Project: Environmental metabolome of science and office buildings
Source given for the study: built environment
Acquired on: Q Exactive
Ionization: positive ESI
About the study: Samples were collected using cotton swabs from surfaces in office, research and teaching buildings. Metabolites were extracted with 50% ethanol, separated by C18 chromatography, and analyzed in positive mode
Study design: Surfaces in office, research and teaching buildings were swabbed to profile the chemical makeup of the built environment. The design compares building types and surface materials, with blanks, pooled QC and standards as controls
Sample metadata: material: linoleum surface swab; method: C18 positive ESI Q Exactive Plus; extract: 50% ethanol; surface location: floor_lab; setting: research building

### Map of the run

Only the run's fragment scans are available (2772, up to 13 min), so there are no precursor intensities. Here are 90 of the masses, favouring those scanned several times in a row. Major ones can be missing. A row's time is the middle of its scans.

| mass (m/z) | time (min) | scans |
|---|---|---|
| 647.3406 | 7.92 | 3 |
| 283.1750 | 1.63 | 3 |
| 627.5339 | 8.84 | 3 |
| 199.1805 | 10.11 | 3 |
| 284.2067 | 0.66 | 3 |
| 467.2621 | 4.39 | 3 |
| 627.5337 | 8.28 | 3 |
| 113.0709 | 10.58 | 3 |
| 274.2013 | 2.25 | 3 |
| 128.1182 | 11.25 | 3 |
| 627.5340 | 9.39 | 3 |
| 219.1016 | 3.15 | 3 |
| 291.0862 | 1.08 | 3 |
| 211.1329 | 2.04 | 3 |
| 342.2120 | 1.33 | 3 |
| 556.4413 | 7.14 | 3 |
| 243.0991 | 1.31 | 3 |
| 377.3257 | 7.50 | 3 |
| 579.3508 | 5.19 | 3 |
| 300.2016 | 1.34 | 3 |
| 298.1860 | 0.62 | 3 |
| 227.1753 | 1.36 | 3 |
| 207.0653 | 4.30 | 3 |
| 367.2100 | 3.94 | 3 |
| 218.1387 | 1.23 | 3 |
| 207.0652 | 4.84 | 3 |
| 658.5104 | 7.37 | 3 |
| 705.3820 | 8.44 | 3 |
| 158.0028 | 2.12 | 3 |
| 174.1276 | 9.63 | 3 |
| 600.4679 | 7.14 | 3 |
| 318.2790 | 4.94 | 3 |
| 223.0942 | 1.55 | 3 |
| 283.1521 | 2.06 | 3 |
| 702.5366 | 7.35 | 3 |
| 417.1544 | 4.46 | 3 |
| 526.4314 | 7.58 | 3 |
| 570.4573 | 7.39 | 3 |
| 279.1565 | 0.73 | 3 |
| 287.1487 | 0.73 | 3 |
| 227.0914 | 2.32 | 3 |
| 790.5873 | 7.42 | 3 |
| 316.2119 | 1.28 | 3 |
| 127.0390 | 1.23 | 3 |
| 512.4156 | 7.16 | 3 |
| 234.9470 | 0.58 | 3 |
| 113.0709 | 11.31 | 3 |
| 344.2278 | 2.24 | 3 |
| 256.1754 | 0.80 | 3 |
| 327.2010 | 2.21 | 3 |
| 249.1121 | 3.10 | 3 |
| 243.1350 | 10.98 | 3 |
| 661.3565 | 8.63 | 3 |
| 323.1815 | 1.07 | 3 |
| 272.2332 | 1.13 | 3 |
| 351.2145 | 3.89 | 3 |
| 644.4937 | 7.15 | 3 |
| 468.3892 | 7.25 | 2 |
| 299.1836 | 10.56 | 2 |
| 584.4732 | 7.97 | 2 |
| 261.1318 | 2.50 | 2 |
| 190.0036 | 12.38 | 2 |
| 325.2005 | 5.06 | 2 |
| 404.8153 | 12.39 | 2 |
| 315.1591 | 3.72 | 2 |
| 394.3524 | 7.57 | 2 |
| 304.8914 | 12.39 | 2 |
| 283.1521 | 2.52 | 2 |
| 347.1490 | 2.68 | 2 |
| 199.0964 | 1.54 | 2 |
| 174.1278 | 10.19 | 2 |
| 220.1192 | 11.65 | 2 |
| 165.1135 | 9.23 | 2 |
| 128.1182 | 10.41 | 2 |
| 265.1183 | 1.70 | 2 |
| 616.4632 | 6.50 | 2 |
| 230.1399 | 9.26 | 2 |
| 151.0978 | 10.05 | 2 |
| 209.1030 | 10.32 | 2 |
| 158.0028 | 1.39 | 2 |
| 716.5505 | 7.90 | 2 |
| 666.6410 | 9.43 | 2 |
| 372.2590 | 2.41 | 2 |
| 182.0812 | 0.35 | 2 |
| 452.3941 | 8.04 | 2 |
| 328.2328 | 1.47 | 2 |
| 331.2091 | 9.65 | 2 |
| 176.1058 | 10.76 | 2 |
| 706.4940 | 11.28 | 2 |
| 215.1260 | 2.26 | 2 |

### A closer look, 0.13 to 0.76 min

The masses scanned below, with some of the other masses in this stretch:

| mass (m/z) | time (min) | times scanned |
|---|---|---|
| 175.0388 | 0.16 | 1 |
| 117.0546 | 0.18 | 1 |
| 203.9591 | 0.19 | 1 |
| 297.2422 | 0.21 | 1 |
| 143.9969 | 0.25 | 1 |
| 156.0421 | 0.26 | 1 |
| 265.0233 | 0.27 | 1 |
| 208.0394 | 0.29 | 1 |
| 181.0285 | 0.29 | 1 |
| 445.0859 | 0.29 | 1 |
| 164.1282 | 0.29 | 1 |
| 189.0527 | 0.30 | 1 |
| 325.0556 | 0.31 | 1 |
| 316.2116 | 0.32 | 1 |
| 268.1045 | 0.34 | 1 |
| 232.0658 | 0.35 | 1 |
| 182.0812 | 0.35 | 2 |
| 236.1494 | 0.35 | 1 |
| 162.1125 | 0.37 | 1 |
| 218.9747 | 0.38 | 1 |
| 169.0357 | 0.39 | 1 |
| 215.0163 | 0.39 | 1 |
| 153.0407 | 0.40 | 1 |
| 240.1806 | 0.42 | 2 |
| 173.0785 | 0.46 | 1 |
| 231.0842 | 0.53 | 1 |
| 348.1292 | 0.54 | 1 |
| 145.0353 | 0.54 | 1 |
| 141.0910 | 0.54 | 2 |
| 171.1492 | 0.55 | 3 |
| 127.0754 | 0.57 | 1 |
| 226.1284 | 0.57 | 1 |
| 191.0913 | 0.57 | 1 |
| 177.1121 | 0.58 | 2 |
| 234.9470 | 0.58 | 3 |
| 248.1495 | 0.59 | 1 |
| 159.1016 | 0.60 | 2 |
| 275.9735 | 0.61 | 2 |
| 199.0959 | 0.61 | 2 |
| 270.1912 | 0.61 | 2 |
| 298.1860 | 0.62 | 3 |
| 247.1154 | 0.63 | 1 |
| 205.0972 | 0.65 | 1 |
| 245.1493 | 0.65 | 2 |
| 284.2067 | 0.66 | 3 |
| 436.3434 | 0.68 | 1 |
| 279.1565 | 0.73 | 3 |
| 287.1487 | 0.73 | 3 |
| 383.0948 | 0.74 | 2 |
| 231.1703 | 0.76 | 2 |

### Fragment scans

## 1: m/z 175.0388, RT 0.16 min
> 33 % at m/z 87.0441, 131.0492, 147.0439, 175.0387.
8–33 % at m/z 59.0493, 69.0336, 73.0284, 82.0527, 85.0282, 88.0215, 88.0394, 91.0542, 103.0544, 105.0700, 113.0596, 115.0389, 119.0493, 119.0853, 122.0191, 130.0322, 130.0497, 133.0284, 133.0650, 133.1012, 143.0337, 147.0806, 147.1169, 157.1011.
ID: Composition C10H7O3+; not identified further.

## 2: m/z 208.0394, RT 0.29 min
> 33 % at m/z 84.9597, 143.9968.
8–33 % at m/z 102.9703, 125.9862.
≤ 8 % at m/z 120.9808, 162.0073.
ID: Reads as calcium adduct ion (CaC7H10N3O2+). Estimated probability 0.80.

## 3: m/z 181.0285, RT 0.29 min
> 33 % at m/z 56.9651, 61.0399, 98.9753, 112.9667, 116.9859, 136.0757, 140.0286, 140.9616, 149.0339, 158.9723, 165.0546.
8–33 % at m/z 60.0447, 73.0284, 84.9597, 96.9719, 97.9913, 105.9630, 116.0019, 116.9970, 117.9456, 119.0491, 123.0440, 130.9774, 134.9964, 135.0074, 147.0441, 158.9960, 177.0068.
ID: Neutral losses: C5H8 to 112.9667. Low-mass fragments fit 73.0284 C3H5O2+, 60.0447 C2H6NO+.

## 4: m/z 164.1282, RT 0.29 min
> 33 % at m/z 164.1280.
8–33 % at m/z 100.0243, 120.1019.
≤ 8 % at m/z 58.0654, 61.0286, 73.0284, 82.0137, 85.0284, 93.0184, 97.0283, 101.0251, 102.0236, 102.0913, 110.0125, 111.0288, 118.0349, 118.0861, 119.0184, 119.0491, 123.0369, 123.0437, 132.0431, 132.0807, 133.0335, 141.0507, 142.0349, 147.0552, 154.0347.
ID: Ion formula probably C7H18NO3+.

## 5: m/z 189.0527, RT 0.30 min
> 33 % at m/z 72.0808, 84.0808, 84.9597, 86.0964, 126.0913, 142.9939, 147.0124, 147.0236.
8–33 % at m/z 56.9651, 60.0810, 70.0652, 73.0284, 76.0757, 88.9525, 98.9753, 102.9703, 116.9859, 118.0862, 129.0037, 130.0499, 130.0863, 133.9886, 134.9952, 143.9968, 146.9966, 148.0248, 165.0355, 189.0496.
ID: Low-mass fragments fit 84.0808 C5H10N+, 73.0284 C3H5O2+, 72.0808 C4H10N+, 70.0652 C4H8N+, 60.0810 C3H10N+.

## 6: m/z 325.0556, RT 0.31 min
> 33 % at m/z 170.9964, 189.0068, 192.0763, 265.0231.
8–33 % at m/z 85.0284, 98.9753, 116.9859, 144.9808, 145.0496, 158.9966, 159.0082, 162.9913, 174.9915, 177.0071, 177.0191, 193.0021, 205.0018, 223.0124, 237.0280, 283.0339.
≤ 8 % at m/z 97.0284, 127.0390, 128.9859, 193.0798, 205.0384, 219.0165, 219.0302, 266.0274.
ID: Low-mass fragments fit 145.0496 C6H9O4+, 127.0390 C6H7O3+, 97.0284 C5H5O2+, 85.0284 C4H5O2+.

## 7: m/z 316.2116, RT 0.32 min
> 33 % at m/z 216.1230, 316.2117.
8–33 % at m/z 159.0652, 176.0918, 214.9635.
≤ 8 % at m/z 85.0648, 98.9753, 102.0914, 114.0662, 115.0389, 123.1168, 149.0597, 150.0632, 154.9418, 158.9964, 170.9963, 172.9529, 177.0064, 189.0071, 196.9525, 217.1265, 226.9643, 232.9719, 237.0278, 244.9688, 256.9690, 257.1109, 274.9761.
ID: Likely formula C16H29NO5 ([M+H]+, ion C16H30NO5+). Estimated probability 0.83.
Candidates for C16H29NO5 [M+H]+, with the chance of each:
COC(=O)CCC(=O)OCCN1C(C)(C)CC(O)CC1(C)C (0.15)
C=C(CC(=O)OC)OOCCN1C(C)(C)CC(O)CC1(C)C (0.09)
something else (0.76)
Assigned peaks:
85.0648: C5H9O+
102.0914: C5H12NO+
115.0389: C5H7O3+
123.1168: C9H15+
149.0597: C9H9O2+
159.0652: C7H11O4+
176.0918: C7H14NO4+
216.1230: C10H18NO4+
316.2117: precursor

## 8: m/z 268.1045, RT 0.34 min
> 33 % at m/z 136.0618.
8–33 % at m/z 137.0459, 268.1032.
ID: [M+H]+ of C10H13N5O4, probably Adenosine, Nc1ncnc2c1ncn2C1OC(CO)C(O)C1O. Estimated probability 0.78.
Candidates for C10H13N5O4 [M+H]+, with the chance of each:
Adenosine, Nc1ncnc2c1ncn2C1OC(CO)C(O)C1O (0.78)
something else (0.22)
Assigned peaks:
136.0618: C5H6N5+ protonated adenine
137.0459: C5H5N4O+
268.1032: precursor

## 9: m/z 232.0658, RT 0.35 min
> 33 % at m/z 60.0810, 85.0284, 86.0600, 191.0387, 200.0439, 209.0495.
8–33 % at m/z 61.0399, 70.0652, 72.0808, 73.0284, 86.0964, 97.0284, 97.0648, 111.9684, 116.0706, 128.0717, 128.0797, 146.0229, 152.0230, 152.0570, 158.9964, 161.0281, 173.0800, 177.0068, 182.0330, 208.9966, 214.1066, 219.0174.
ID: Low-mass fragments fit 116.0706 C5H10NO2+, 97.0648 C6H9O+, 97.0284 C5H5O2+, 86.0600 C4H8NO+, 85.0284 C4H5O2+, 73.0284 C3H5O2+, 72.0808 C4H10N+, 70.0652 C4H8N+, 60.0810 C3H10N+.

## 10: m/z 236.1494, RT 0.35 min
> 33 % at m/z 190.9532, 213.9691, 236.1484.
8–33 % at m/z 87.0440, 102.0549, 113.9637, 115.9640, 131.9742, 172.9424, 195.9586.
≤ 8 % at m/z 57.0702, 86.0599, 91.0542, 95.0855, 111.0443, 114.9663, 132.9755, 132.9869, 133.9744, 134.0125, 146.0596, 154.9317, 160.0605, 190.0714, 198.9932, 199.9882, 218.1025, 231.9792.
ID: Ion formula probably C10H22NO5+. A better scan would help confirm this. Much of the strong signal is not assigned to this ion.

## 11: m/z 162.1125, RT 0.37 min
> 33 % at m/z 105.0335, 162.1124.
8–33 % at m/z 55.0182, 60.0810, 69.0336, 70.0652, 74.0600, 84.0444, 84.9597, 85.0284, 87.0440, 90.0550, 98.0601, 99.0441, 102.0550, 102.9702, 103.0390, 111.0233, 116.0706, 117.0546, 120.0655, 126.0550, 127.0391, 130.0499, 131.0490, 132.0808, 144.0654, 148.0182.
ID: Ion formula probably C7H16NO3+.

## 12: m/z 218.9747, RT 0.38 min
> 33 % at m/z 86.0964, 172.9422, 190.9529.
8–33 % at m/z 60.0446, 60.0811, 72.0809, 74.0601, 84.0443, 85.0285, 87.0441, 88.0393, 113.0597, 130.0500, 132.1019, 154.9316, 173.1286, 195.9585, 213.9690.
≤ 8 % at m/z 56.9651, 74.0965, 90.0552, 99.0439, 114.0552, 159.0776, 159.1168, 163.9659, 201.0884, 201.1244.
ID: Unknown.

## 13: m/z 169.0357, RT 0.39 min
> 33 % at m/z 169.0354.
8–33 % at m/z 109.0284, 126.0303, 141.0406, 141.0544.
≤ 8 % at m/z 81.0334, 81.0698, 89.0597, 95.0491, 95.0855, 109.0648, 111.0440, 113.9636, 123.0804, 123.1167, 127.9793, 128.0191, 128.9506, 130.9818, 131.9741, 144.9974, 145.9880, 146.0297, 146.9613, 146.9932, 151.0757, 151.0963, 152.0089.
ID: Likely formula C5H4N4O3 ([M+H]+, ion C5H5N4O3+).

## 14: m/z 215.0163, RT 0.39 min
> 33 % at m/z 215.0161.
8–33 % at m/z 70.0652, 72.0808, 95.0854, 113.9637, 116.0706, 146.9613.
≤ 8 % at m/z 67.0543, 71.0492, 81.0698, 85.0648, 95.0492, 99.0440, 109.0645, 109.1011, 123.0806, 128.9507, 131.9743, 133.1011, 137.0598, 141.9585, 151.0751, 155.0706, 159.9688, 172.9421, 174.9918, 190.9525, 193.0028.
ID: No confident match or formula.

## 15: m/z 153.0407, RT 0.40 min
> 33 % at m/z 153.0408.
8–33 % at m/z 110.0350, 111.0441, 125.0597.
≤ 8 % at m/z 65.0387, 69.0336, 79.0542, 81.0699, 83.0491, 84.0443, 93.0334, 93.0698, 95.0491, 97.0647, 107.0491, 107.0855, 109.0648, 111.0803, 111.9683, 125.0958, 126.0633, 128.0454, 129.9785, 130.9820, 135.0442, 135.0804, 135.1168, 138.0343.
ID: Likely formula C5H4N4O2 ([M+H]+, ion C5H5N4O2+).

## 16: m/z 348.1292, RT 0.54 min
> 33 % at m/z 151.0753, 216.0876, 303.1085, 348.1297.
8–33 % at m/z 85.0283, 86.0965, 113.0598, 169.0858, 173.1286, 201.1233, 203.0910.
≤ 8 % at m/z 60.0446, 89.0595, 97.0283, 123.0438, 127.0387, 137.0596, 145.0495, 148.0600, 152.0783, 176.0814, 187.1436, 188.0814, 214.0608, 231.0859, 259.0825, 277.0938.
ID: Likely formula C15H17N5O5 ([M+H]+, ion C15H18N5O5+). Estimated probability 0.74.
Candidates for C15H17N5O5 [M+H]+, with the chance of each:
Kinetin Riboside, OCC1OC(n2cnc3c(NCc4ccco4)ncnc32)C(O)C1O (0.20)
something else (0.80)
Assigned peaks:
60.0446: C2H6NO+
85.0283: C4H5O2+
86.0965: C5H12N+
89.0595: C4H9O2+
97.0283: C5H5O2+
113.0598: C6H9O2+
123.0438: C7H7O2+
127.0387: C6H7O3+
137.0596: C8H9O2+
145.0495: C6H9O4+
148.0600: C5H10NO4+
151.0753: C9H11O2+
169.0858: C9H13O3+
176.0814: C9H10N3O+
188.0814: C10H10N3O+
203.0910: C9H15O5+
214.0608: C11H8N3O2+
216.0876: C10H10N5O+
259.0825: C12H11N4O3+ (C3H7NO2 lost)
277.0938: C12H13N4O4+ (C3H5NO lost)
303.1085: C14H15N4O4+ (CH3NO lost)
348.1297: precursor

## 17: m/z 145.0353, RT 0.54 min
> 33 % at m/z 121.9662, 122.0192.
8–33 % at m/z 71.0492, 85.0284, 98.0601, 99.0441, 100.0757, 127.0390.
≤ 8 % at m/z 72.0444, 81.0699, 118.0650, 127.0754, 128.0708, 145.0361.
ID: Low-mass fragments fit 99.0441 C5H7O2+, 85.0284 C4H5O2+, 72.0444 C3H6NO+, 71.0492 C4H7O+.

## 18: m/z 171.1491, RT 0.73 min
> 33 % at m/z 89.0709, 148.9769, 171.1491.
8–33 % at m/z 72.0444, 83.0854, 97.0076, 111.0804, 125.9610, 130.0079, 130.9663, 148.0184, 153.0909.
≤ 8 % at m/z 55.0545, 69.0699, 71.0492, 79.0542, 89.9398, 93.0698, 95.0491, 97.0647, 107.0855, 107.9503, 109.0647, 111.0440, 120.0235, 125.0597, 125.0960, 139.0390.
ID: Ion formula probably C9H19N2O+.

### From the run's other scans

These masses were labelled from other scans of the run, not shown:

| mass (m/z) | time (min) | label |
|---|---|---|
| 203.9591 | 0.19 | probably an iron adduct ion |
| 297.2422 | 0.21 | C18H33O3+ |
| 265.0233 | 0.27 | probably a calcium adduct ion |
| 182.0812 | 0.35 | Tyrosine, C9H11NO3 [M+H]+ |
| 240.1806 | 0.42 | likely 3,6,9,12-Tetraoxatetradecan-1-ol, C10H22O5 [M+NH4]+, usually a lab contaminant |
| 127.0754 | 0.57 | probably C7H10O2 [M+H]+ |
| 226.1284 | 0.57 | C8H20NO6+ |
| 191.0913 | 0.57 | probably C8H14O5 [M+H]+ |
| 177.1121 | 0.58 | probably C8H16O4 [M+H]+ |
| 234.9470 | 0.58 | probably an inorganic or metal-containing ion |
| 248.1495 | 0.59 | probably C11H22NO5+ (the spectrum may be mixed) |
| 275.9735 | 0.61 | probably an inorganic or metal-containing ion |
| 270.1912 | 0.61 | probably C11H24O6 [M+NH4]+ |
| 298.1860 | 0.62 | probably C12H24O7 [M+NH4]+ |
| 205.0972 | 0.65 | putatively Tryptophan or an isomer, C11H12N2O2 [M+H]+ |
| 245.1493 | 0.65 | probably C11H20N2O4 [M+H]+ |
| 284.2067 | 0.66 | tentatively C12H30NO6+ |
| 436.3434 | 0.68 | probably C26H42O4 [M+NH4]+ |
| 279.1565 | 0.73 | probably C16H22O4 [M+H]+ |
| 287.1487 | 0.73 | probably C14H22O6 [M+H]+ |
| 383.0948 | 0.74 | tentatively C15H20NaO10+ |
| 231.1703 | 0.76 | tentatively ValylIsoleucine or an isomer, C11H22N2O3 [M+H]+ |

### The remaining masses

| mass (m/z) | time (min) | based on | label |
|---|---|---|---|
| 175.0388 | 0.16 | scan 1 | probably C10H7O3+ |
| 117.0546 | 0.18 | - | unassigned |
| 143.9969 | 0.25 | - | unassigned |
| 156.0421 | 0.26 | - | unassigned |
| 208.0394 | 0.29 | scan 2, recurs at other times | probably a calcium adduct ion (perhaps background, or a peak's tail) |
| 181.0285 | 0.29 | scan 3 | unassigned |
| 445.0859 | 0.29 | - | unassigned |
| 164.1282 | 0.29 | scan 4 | tentatively C7H18NO3+ |
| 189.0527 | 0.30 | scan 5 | unassigned |
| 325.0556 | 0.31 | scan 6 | unassigned |
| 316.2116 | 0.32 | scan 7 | probably C16H29NO5 [M+H]+ |
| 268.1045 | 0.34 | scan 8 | likely Adenosine, C10H13N5O4 [M+H]+ |
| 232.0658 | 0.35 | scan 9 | unassigned |
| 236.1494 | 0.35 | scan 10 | tentatively C10H22NO5+ (the spectrum may be mixed) |
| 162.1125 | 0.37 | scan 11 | tentatively C7H16NO3+ |
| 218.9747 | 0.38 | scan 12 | unassigned |
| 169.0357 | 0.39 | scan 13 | probably C5H4N4O3 [M+H]+ |
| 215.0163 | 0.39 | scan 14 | unassigned |
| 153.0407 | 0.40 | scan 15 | probably C5H4N4O2 [M+H]+ |
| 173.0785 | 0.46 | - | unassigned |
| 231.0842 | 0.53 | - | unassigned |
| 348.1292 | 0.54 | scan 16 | probably C15H17N5O5 [M+H]+ |
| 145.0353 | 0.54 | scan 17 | unassigned |
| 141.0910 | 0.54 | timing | probably [M+H-2H2O]+ of the molecule that gives 177.1121 (C8H16O4) |
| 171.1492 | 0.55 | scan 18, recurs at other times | tentatively C9H19N2O+ (perhaps background, or a peak's tail) |
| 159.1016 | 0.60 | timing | probably [M+H-H2O]+ of the molecule that gives 177.1121 (C8H16O4) |
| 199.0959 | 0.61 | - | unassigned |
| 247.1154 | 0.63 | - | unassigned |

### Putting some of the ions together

- At 0.58 min, 3 masses probably come from one molecule, C8H16O4: 177.1121 [M+H]+, 159.1016 [M+H-H2O]+ and 141.0910 [M+H-2H2O]+.